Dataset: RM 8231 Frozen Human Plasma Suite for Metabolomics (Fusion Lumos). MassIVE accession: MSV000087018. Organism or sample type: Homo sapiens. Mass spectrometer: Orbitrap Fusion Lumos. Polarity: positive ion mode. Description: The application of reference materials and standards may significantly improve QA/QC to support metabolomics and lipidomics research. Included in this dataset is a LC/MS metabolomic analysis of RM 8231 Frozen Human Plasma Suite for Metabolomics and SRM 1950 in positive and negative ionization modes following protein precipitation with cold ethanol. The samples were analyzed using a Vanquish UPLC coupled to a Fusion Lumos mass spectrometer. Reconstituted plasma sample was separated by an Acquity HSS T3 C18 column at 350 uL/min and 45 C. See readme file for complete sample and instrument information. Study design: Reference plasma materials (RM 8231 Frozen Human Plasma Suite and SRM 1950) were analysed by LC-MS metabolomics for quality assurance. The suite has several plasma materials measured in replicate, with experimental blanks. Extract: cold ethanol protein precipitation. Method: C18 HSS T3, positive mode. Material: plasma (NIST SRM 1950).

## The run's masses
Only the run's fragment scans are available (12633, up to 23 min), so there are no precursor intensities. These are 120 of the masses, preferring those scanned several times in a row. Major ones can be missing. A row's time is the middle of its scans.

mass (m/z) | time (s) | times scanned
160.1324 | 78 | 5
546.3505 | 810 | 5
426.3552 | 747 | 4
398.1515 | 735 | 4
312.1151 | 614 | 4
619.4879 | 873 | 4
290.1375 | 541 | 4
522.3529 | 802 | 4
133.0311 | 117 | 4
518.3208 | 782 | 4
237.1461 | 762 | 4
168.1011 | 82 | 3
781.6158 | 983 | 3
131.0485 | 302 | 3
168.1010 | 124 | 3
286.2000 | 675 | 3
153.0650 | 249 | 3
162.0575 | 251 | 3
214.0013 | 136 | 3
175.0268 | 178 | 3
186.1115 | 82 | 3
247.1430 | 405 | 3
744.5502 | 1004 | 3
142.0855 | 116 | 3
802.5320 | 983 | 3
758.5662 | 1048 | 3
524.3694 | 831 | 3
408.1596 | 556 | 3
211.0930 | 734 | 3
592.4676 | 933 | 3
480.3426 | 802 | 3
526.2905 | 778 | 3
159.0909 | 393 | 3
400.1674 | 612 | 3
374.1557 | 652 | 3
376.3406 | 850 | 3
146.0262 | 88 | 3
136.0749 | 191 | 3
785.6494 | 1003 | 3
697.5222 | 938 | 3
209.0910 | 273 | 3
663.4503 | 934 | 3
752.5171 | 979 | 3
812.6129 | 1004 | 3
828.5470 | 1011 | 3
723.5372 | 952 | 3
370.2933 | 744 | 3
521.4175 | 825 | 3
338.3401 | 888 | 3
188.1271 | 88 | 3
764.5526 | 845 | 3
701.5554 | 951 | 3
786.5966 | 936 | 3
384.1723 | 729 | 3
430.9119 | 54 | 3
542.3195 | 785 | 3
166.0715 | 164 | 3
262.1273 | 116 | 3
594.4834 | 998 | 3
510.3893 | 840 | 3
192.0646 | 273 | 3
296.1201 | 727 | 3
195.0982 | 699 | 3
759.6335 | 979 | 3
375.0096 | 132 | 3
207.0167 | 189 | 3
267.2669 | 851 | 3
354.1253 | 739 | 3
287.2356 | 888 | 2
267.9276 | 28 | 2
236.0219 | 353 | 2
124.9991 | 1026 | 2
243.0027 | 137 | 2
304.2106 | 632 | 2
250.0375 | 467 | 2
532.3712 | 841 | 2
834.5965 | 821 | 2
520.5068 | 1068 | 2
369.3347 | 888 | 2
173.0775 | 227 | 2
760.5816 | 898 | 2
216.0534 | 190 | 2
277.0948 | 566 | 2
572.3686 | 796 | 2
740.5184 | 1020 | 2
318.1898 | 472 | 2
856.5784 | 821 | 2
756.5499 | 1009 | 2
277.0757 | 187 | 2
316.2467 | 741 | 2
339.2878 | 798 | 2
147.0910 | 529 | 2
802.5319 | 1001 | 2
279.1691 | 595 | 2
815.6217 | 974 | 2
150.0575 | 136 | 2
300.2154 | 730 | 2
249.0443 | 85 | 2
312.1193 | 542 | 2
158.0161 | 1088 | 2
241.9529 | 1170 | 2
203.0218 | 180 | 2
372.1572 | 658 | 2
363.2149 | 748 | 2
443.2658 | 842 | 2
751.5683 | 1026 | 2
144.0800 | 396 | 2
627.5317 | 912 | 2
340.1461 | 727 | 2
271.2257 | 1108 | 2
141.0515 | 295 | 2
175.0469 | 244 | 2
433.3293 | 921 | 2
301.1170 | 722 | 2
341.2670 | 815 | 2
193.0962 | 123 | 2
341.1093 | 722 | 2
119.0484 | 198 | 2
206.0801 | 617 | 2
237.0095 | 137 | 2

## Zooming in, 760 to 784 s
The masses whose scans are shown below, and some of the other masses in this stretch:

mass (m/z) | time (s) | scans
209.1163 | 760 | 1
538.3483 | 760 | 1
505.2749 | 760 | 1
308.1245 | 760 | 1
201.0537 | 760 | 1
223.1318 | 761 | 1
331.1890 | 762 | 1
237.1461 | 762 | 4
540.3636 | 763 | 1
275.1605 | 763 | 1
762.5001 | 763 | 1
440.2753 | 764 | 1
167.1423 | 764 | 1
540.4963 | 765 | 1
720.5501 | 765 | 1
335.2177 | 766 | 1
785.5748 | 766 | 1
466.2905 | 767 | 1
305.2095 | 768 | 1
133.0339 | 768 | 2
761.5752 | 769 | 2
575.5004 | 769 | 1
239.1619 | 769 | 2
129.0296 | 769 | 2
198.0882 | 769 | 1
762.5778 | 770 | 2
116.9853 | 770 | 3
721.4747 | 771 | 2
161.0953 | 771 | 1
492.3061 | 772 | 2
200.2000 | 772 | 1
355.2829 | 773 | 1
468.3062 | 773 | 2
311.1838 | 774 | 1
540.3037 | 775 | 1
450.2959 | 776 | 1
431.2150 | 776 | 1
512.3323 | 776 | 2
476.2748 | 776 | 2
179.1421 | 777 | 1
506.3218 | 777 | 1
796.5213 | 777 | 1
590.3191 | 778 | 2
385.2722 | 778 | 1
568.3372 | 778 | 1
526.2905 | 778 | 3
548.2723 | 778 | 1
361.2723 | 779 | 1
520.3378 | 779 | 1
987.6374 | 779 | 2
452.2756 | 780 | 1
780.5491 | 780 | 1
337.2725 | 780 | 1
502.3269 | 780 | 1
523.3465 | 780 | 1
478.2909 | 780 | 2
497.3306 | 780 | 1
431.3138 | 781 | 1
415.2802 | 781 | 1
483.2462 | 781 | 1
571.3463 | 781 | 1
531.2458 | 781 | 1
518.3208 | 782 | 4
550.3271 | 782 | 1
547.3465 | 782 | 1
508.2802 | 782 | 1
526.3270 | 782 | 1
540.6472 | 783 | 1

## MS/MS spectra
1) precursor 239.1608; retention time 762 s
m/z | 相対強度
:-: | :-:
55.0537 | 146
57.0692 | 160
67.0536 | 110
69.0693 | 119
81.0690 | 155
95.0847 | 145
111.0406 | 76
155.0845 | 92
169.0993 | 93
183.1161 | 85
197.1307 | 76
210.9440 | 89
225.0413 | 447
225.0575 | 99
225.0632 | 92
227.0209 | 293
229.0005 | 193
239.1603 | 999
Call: Best ion formula, uncertain: C12H24NaO3+. A better scan would help confirm this.

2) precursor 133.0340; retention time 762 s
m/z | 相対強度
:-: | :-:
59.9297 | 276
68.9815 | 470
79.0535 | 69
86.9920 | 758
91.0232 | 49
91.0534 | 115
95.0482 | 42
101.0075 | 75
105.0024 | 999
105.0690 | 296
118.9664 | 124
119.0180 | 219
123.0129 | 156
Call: Probably not a sample metabolite as such: magnesium adduct ion, MgC3H9O4+. Confidence 0.97.

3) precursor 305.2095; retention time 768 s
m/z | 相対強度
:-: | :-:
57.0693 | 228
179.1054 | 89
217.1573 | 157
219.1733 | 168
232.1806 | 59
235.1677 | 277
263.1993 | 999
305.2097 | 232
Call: Ion formula C19H29O3+; adduct and structure open. Confidence 1.00.
Peak assignments: 57.0693 C4H9+ | 179.1054 C11H15O2+ | 217.1573 C15H21O+ | 219.1733 C15H23O+ | 235.1677 C15H23O2+ | 263.1993 C17H27O2+ | 305.2097 precursor

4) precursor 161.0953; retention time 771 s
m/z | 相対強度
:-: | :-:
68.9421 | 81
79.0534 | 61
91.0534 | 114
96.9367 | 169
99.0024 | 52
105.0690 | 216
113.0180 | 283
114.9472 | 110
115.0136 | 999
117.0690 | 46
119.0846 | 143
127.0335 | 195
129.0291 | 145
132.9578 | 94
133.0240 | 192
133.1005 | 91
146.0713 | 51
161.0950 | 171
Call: Ion formula C11H13O+; adduct and structure open. A better scan would help confirm this. Some main peaks are unassigned, so the spectrum may be mixed.

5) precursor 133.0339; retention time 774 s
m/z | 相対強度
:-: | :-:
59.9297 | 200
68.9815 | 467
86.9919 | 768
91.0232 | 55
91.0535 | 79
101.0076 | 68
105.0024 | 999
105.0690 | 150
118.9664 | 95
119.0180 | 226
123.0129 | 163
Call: Probably not a sample metabolite as such: magnesium adduct ion, MgC3H9O4+. Confidence 0.97.

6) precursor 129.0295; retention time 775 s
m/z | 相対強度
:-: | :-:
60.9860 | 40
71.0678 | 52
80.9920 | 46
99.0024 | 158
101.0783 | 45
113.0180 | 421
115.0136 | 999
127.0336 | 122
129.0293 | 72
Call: Probably not a sample metabolite as such: magnesium adduct ion, MgC6H5N2+. Confidence 0.91.

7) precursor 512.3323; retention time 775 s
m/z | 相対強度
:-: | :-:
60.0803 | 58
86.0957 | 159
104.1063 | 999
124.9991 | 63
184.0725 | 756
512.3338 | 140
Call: Tentatively the lipid LPC 16:0;O (C24H50NO8P, [M+H]+). Confidence 0.99.
Peak assignments: 60.0803 C3H10N+ | 86.0957 C5H12N+ | 104.1063 C5H14NO+ | 124.9991 C2H6O4P+ | 184.0725 C5H15NO4P+ | 512.3338 precursor

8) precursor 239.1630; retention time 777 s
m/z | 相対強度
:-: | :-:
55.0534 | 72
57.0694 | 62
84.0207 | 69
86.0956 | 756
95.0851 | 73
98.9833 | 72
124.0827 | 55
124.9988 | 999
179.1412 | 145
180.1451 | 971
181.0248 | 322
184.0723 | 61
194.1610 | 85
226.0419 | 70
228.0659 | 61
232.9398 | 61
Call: Precursor loses C2H4O2 to 179.1412. Small ions: 95.0851 C7H11+, 86.0956 C5H12N+, 57.0694 C4H9+, 55.0534 C4H7+. Formula: undetermined. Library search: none.

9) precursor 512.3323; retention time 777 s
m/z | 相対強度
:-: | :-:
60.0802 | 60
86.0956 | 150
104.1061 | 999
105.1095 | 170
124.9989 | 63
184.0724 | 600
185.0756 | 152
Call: Tentatively the lipid LPC 16:0;O (C24H50NO8P, [M+H]+). Confidence 0.98.
Peak assignments: 60.0802 C3H10N+ | 86.0956 C5H12N+ | 104.1061 C5H14NO+ | 124.9989 C2H6O4P+ | 184.0724 C5H15NO4P+

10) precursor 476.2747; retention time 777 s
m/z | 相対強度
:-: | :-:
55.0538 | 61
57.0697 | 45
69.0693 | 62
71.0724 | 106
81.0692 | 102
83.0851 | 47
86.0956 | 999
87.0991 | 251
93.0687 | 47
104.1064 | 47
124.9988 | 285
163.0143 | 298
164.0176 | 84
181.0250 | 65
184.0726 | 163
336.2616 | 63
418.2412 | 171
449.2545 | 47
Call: Tentatively the lipid LPE 18:3 (C23H42NO7P, [M+H]+). A better scan would help confirm this. Confidence 0.50.
Peak assignments: 55.0538 C4H7+ | 57.0697 C4H9+ | 69.0693 C5H9+ | 81.0692 C6H9+ | 83.0851 C6H11+ | 86.0956 C5H12N+ | 93.0687 C7H9+ | 104.1064 C5H14NO+ | 124.9988 C2H6O4P+ | 163.0143 C5H8O4P+ | 181.0250 C5H10O5P+ | 184.0726 C5H15NO4P+

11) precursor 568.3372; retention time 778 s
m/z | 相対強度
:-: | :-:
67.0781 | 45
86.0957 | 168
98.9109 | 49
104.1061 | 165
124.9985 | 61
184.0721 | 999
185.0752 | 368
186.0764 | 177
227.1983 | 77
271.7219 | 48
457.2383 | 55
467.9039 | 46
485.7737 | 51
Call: Level 3: LPC 22:6 | C30H50NO7P | [M+H]+.
Peak assignments: 86.0957 C5H12N+ | 104.1061 C5H14NO+ | 124.9985 C2H6O4P+ | 184.0721 C5H15NO4P+ | 227.1983 C14H27O2+

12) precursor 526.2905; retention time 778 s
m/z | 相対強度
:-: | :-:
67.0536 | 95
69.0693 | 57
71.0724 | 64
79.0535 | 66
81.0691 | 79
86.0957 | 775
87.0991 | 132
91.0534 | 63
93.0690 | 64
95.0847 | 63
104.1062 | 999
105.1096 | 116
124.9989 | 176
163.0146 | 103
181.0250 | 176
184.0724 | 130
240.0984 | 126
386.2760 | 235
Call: Ion C27H45NO7P+, likely [M+H]+ of C27H44NO7P; structure open. A better scan would help confirm this. Confidence 0.73.
Peak assignments: 67.0536 C5H7+ | 69.0693 C5H9+ | 79.0535 C6H7+ | 81.0691 C6H9+ | 86.0957 C5H12N+ | 91.0534 C7H7+ | 93.0690 C7H9+ | 95.0847 C7H11+ | 104.1062 C5H14NO+ | 124.9989 C2H6O4P+ | 163.0146 C5H8O4P+ | 181.0250 C5H10O5P+ | 184.0724 C5H15NO4P+ | 240.0984 C8H19NO5P+

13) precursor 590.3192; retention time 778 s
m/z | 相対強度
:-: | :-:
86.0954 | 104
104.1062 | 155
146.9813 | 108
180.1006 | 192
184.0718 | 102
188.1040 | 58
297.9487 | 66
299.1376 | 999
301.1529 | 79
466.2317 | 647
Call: Appears at about the same time as scan 11, and together they fit one molecule, C30H50NO7P, as [M+H]+ there and [M+Na]+ here. Tentatively the lipid LPC 22:6 (C30H50NO7P, [M+Na]+). A better scan would help confirm this. Confidence 0.56.
Peak assignments: 86.0954 C5H12N+ | 104.1062 C5H14NO+ | 146.9813 C2H5NaO4P+ | 180.1006 C10H14NO2+ | 188.1040 C10H15NNaO+ | 466.2317 C24H37NO6P+

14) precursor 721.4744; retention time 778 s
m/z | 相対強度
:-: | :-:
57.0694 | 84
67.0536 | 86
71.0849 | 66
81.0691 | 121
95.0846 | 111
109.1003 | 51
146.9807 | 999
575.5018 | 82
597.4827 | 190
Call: Best ion formula, uncertain: C39H71NaO8P+. Another ion of the same compound would help confirm this. Confidence 0.77.
Peak assignments: 57.0694 C4H9+ | 67.0536 C5H7+ | 71.0849 C5H11+ | 81.0691 C6H9+ | 95.0846 C7H11+ | 109.1003 C8H13+ | 146.9807 C2H5NaO4P+ | 597.4827 C37H66NaO4+

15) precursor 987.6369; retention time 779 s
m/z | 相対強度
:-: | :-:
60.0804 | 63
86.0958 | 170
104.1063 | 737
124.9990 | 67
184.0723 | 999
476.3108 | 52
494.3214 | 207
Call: Best ion formula, uncertain: C48H97N2O14P2+. Confidence 0.88. Class: Glycerophospholipids.
Peak assignments: 60.0804 C3H10N+ | 86.0958 C5H12N+ | 104.1063 C5H14NO+ | 124.9990 C2H6O4P+ | 184.0723 C5H15NO4P+

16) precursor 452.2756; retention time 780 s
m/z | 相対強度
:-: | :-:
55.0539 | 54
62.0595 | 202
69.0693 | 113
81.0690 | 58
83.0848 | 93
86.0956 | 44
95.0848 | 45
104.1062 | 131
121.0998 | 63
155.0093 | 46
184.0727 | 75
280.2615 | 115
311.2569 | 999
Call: Ion formula C21H43NO7P+; adduct and structure open.

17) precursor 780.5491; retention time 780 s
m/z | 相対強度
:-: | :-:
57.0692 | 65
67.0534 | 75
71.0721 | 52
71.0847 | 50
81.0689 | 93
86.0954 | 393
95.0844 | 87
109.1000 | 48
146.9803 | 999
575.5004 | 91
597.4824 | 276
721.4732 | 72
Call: Ion C42H80NNaO8P+, likely [M+Na]+ of C42H80NO8P; structure open. Confidence 0.90. Class: Glycerophospholipids.
Peak assignments: 57.0692 C4H9+ | 67.0534 C5H7+ | 71.0847 C5H11+ | 81.0689 C6H9+ | 86.0954 C5H12N+ | 95.0844 C7H11+ | 109.1000 C8H13+ | 146.9803 C2H5NaO4P+ | 575.5004 C37H67O4+ | 721.4732 C39H71NaO8P+

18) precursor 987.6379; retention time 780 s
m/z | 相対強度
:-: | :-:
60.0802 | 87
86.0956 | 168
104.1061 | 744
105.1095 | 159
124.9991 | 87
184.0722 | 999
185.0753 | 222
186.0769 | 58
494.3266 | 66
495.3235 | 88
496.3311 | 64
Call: Best ion formula, uncertain: C48H97N2O14P2+. Confidence 0.88. Class: Glycerophospholipids.
Peak assignments: 60.0802 C3H10N+ | 86.0956 C5H12N+ | 104.1061 C5H14NO+ | 124.9991 C2H6O4P+ | 184.0722 C5H15NO4P+

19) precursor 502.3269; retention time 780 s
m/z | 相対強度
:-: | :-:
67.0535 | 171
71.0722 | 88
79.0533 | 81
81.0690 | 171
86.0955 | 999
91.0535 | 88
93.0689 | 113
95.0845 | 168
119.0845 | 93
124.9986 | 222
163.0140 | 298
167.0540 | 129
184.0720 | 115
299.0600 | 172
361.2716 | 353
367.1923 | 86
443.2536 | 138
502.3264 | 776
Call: Best ion formula, uncertain: C26H49NO6P+. A better scan would help confirm this. Confidence 0.74.
Peak assignments: 67.0535 C5H7+ | 79.0533 C6H7+ | 81.0690 C6H9+ | 86.0955 C5H12N+ | 91.0535 C7H7+ | 93.0689 C7H9+ | 95.0845 C7H11+ | 119.0845 C9H11+ | 124.9986 C2H6O4P+ | 163.0140 C5H8O4P+ | 184.0720 C5H15NO4P+ | 361.2716 C23H37O3+ | 443.2536 C23H40O6P+ | 502.3264 precursor

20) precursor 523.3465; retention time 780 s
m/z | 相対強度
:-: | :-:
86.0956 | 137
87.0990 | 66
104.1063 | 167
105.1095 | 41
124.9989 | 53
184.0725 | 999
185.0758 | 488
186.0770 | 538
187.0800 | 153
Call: Small ions: 104.1063 C5H14NO+, 86.0956 C5H12N+. Often a marker: 104.1063 (choline); isomers are possible. Formula: undetermined. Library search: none.

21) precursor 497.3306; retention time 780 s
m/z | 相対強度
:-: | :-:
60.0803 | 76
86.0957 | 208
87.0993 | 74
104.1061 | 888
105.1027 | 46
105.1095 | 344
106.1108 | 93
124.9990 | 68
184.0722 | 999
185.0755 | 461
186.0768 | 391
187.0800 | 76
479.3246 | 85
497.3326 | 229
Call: Small ions: 104.1061 C5H14NO+, 86.0957 C5H12N+, 60.0803 C3H10N+. Often a marker: 104.1061 (choline); isomers are possible. Formula: undetermined. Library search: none.

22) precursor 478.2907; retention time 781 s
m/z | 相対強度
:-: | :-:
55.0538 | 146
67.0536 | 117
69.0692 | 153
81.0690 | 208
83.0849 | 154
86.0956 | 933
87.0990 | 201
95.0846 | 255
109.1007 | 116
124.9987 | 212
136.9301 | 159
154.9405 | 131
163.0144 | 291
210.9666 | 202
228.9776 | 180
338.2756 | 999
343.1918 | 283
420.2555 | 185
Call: Best ion formula, uncertain: C23H45NO7P+. Confidence 0.70. Class: Glycerophospholipids.
Peak assignments: 55.0538 C4H7+ | 67.0536 C5H7+ | 69.0692 C5H9+ | 81.0690 C6H9+ | 83.0849 C6H11+ | 86.0956 C5H12N+ | 95.0846 C7H11+ | 109.1007 C8H13+ | 124.9987 C2H6O4P+ | 163.0144 C5H8O4P+

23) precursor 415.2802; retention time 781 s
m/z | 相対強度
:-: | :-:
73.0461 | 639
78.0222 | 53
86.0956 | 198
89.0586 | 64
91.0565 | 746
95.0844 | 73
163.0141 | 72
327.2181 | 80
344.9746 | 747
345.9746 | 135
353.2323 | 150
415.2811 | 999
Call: Small ions: 95.0844 C7H11+, 89.0586 C4H9O2+, 86.0956 C5H12N+. Often a marker: 86.0956 (leucine or isoleucine immonium); isomers are possible. Formula: undetermined. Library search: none.

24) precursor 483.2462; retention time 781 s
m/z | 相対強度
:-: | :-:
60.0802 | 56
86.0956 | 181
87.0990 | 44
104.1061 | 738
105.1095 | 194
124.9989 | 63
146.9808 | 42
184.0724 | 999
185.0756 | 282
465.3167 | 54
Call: Small ions: 104.1061 C5H14NO+, 86.0956 C5H12N+, 60.0802 C3H10N+. Often a marker: 104.1061 (choline); isomers are possible. Formula: undetermined. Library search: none.

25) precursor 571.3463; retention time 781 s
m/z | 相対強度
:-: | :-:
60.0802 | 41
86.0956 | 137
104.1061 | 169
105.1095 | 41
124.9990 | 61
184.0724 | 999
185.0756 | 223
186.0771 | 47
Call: Best ion formula, uncertain: C27H53N2NaO7P+. Another ion of the same compound would help confirm this. Confidence 0.69.
Peak assignments: 60.0802 C3H10N+ | 86.0956 C5H12N+ | 104.1061 C5H14NO+

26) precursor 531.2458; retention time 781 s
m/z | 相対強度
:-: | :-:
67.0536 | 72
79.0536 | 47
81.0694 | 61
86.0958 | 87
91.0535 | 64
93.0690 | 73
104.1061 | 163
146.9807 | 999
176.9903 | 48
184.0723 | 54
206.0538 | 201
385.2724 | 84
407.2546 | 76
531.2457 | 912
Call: Ion formula C27H41NaO7P+; adduct and structure open. Another ion of the same compound would help confirm this. Confidence 0.94.
Peak assignments: 67.0536 C5H7+ | 79.0536 C6H7+ | 81.0694 C6H9+ | 91.0535 C7H7+ | 93.0690 C7H9+ | 146.9807 C2H5NaO4P+ | 176.9903 C3H7NaO5P+ | 206.0538 C9H11NaO4+• | 531.2457 precursor

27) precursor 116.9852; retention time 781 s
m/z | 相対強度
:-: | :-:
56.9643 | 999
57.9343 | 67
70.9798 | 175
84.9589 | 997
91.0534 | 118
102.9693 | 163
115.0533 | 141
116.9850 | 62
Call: Reads as inorganic or metal-containing ion. Confidence 0.80.

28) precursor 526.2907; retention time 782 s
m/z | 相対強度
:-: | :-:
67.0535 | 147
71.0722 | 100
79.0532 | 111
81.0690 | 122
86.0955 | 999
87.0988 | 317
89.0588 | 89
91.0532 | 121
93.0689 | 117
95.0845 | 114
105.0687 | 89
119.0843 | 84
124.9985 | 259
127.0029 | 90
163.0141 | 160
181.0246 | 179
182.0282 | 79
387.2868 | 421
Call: Ion C27H45NO7P+, likely [M+H]+ of C27H44NO7P; structure open. A better scan would help confirm this. Confidence 0.71.
Peak assignments: 67.0535 C5H7+ | 79.0532 C6H7+ | 81.0690 C6H9+ | 86.0955 C5H12N+ | 91.0532 C7H7+ | 93.0689 C7H9+ | 95.0845 C7H11+ | 105.0687 C8H9+ | 119.0843 C9H11+ | 124.9985 C2H6O4P+ | 163.0141 C5H8O4P+ | 181.0246 C5H10O5P+ | 387.2868 C25H39O3+

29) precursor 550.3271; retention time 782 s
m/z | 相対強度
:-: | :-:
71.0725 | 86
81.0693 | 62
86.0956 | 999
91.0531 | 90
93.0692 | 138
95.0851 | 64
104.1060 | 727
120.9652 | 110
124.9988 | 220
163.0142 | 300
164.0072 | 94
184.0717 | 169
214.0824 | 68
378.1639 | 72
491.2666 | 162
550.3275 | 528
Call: Best ion formula, uncertain: C30H49NO6P+. Confidence 0.64. Class: Glycerophospholipids.
Structure candidates for C30H49NO6P [M]+, most likely first: 0.09 CCC=CCC=CCC=CCC=CCC=CCC=CCCC(=O)OCC1COP(=O)(OCC[N+](C)(C)C)O1 (in silico) | 0.91 something else
Peak assignments: 81.0693 C6H9+ | 86.0956 C5H12N+ | 91.0531 C7H7+ | 93.0692 C7H9+ | 95.0851 C7H11+ | 104.1060 C5H14NO+ | 124.9988 C2H6O4P+ | 163.0142 C5H8O4P+ | 184.0717 C5H15NO4P+ | 214.0824 C6H17NO5P+ | 550.3275 precursor

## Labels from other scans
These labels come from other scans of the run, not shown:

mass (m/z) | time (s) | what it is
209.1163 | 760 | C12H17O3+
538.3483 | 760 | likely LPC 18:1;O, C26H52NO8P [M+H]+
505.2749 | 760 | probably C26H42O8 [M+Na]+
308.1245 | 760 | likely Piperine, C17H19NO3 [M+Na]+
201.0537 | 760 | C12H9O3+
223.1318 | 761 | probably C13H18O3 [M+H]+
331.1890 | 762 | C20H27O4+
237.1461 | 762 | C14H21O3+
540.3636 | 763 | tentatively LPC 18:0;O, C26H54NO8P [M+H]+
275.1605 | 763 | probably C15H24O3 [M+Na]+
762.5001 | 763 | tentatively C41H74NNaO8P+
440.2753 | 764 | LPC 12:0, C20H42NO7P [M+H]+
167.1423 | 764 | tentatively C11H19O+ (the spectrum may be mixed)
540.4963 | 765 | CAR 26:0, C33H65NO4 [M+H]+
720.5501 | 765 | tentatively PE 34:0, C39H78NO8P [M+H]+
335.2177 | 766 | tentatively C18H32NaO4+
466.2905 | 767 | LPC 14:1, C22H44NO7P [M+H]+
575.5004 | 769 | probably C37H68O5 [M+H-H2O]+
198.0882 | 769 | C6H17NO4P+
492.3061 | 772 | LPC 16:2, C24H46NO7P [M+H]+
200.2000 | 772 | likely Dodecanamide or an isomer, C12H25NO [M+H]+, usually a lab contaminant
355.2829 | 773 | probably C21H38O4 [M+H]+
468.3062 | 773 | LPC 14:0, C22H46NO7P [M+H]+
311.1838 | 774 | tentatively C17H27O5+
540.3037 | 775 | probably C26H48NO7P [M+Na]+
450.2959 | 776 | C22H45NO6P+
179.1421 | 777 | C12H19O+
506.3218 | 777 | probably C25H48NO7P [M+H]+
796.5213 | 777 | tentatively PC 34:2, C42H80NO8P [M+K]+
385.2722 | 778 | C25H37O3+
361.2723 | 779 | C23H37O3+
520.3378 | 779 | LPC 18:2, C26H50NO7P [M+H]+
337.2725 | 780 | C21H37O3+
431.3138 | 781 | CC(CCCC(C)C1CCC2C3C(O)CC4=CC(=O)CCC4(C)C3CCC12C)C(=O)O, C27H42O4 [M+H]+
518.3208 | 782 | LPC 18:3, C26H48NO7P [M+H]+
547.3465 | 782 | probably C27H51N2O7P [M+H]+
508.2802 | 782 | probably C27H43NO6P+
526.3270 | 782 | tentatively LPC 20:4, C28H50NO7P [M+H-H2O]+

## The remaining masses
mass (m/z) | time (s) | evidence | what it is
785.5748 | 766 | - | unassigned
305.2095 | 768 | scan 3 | C19H29O3+
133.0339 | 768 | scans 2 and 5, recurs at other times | probably a magnesium adduct ion (perhaps background, or a peak's tail)
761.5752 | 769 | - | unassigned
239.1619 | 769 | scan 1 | tentatively C12H24NaO3+
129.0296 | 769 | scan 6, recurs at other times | probably a magnesium adduct ion (perhaps background, or a peak's tail)
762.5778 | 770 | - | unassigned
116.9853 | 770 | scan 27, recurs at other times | probably an inorganic or metal-containing ion (perhaps background, or a peak's tail)
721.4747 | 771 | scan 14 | tentatively C39H71NaO8P+
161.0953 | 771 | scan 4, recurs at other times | probably C11H13O+ (the spectrum may be mixed) (perhaps background, or a peak's tail)
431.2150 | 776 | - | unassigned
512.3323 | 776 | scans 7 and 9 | tentatively LPC 16:0;O, C24H50NO8P [M+H]+
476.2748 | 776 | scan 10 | tentatively LPE 18:3, C23H42NO7P [M+H]+
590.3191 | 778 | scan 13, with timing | probably [M+Na]+ of the molecule that gives 568.3372 (LPC 22:6)
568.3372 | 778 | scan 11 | LPC 22:6, C30H50NO7P [M+H]+
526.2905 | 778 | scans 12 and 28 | probably C27H44NO7P [M+H]+
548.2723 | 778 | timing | probably [M+Na]+ of the molecule that gives 526.2905 (C27H44NO7P)
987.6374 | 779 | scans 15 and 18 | tentatively C48H97N2O14P2+
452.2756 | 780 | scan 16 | probably C21H43NO7P+
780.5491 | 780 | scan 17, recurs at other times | probably C42H80NO8P [M+Na]+ (perhaps background, or a peak's tail)
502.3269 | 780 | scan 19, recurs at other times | tentatively C26H49NO6P+ (perhaps background, or a peak's tail)
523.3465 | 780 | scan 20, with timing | probably [M+NH4]+ of the molecule that gives 506.3218 (C25H48NO7P)
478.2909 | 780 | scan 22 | tentatively C23H45NO7P+
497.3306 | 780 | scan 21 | unassigned
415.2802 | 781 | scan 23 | unassigned
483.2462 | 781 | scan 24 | unassigned
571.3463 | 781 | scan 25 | tentatively C27H53N2NaO7P+
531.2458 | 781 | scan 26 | probably C27H41NaO7P+
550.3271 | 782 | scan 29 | tentatively C30H49NO6P+
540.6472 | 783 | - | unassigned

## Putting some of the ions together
- At 777 s, 2 masses probably come from one molecule, C25H48NO7P: 506.3218 [M+H]+ and 523.3465 [M+NH4]+.
- At 778 s, 2 masses probably come from one molecule, LPC 22:6 (C30H50NO7P): 568.3372 [M+H]+ and 590.3191 [M+Na]+.
- At 778 s, 2 masses probably come from one molecule, C27H44NO7P: 526.2905 [M+H]+ and 548.2723 [M+Na]+.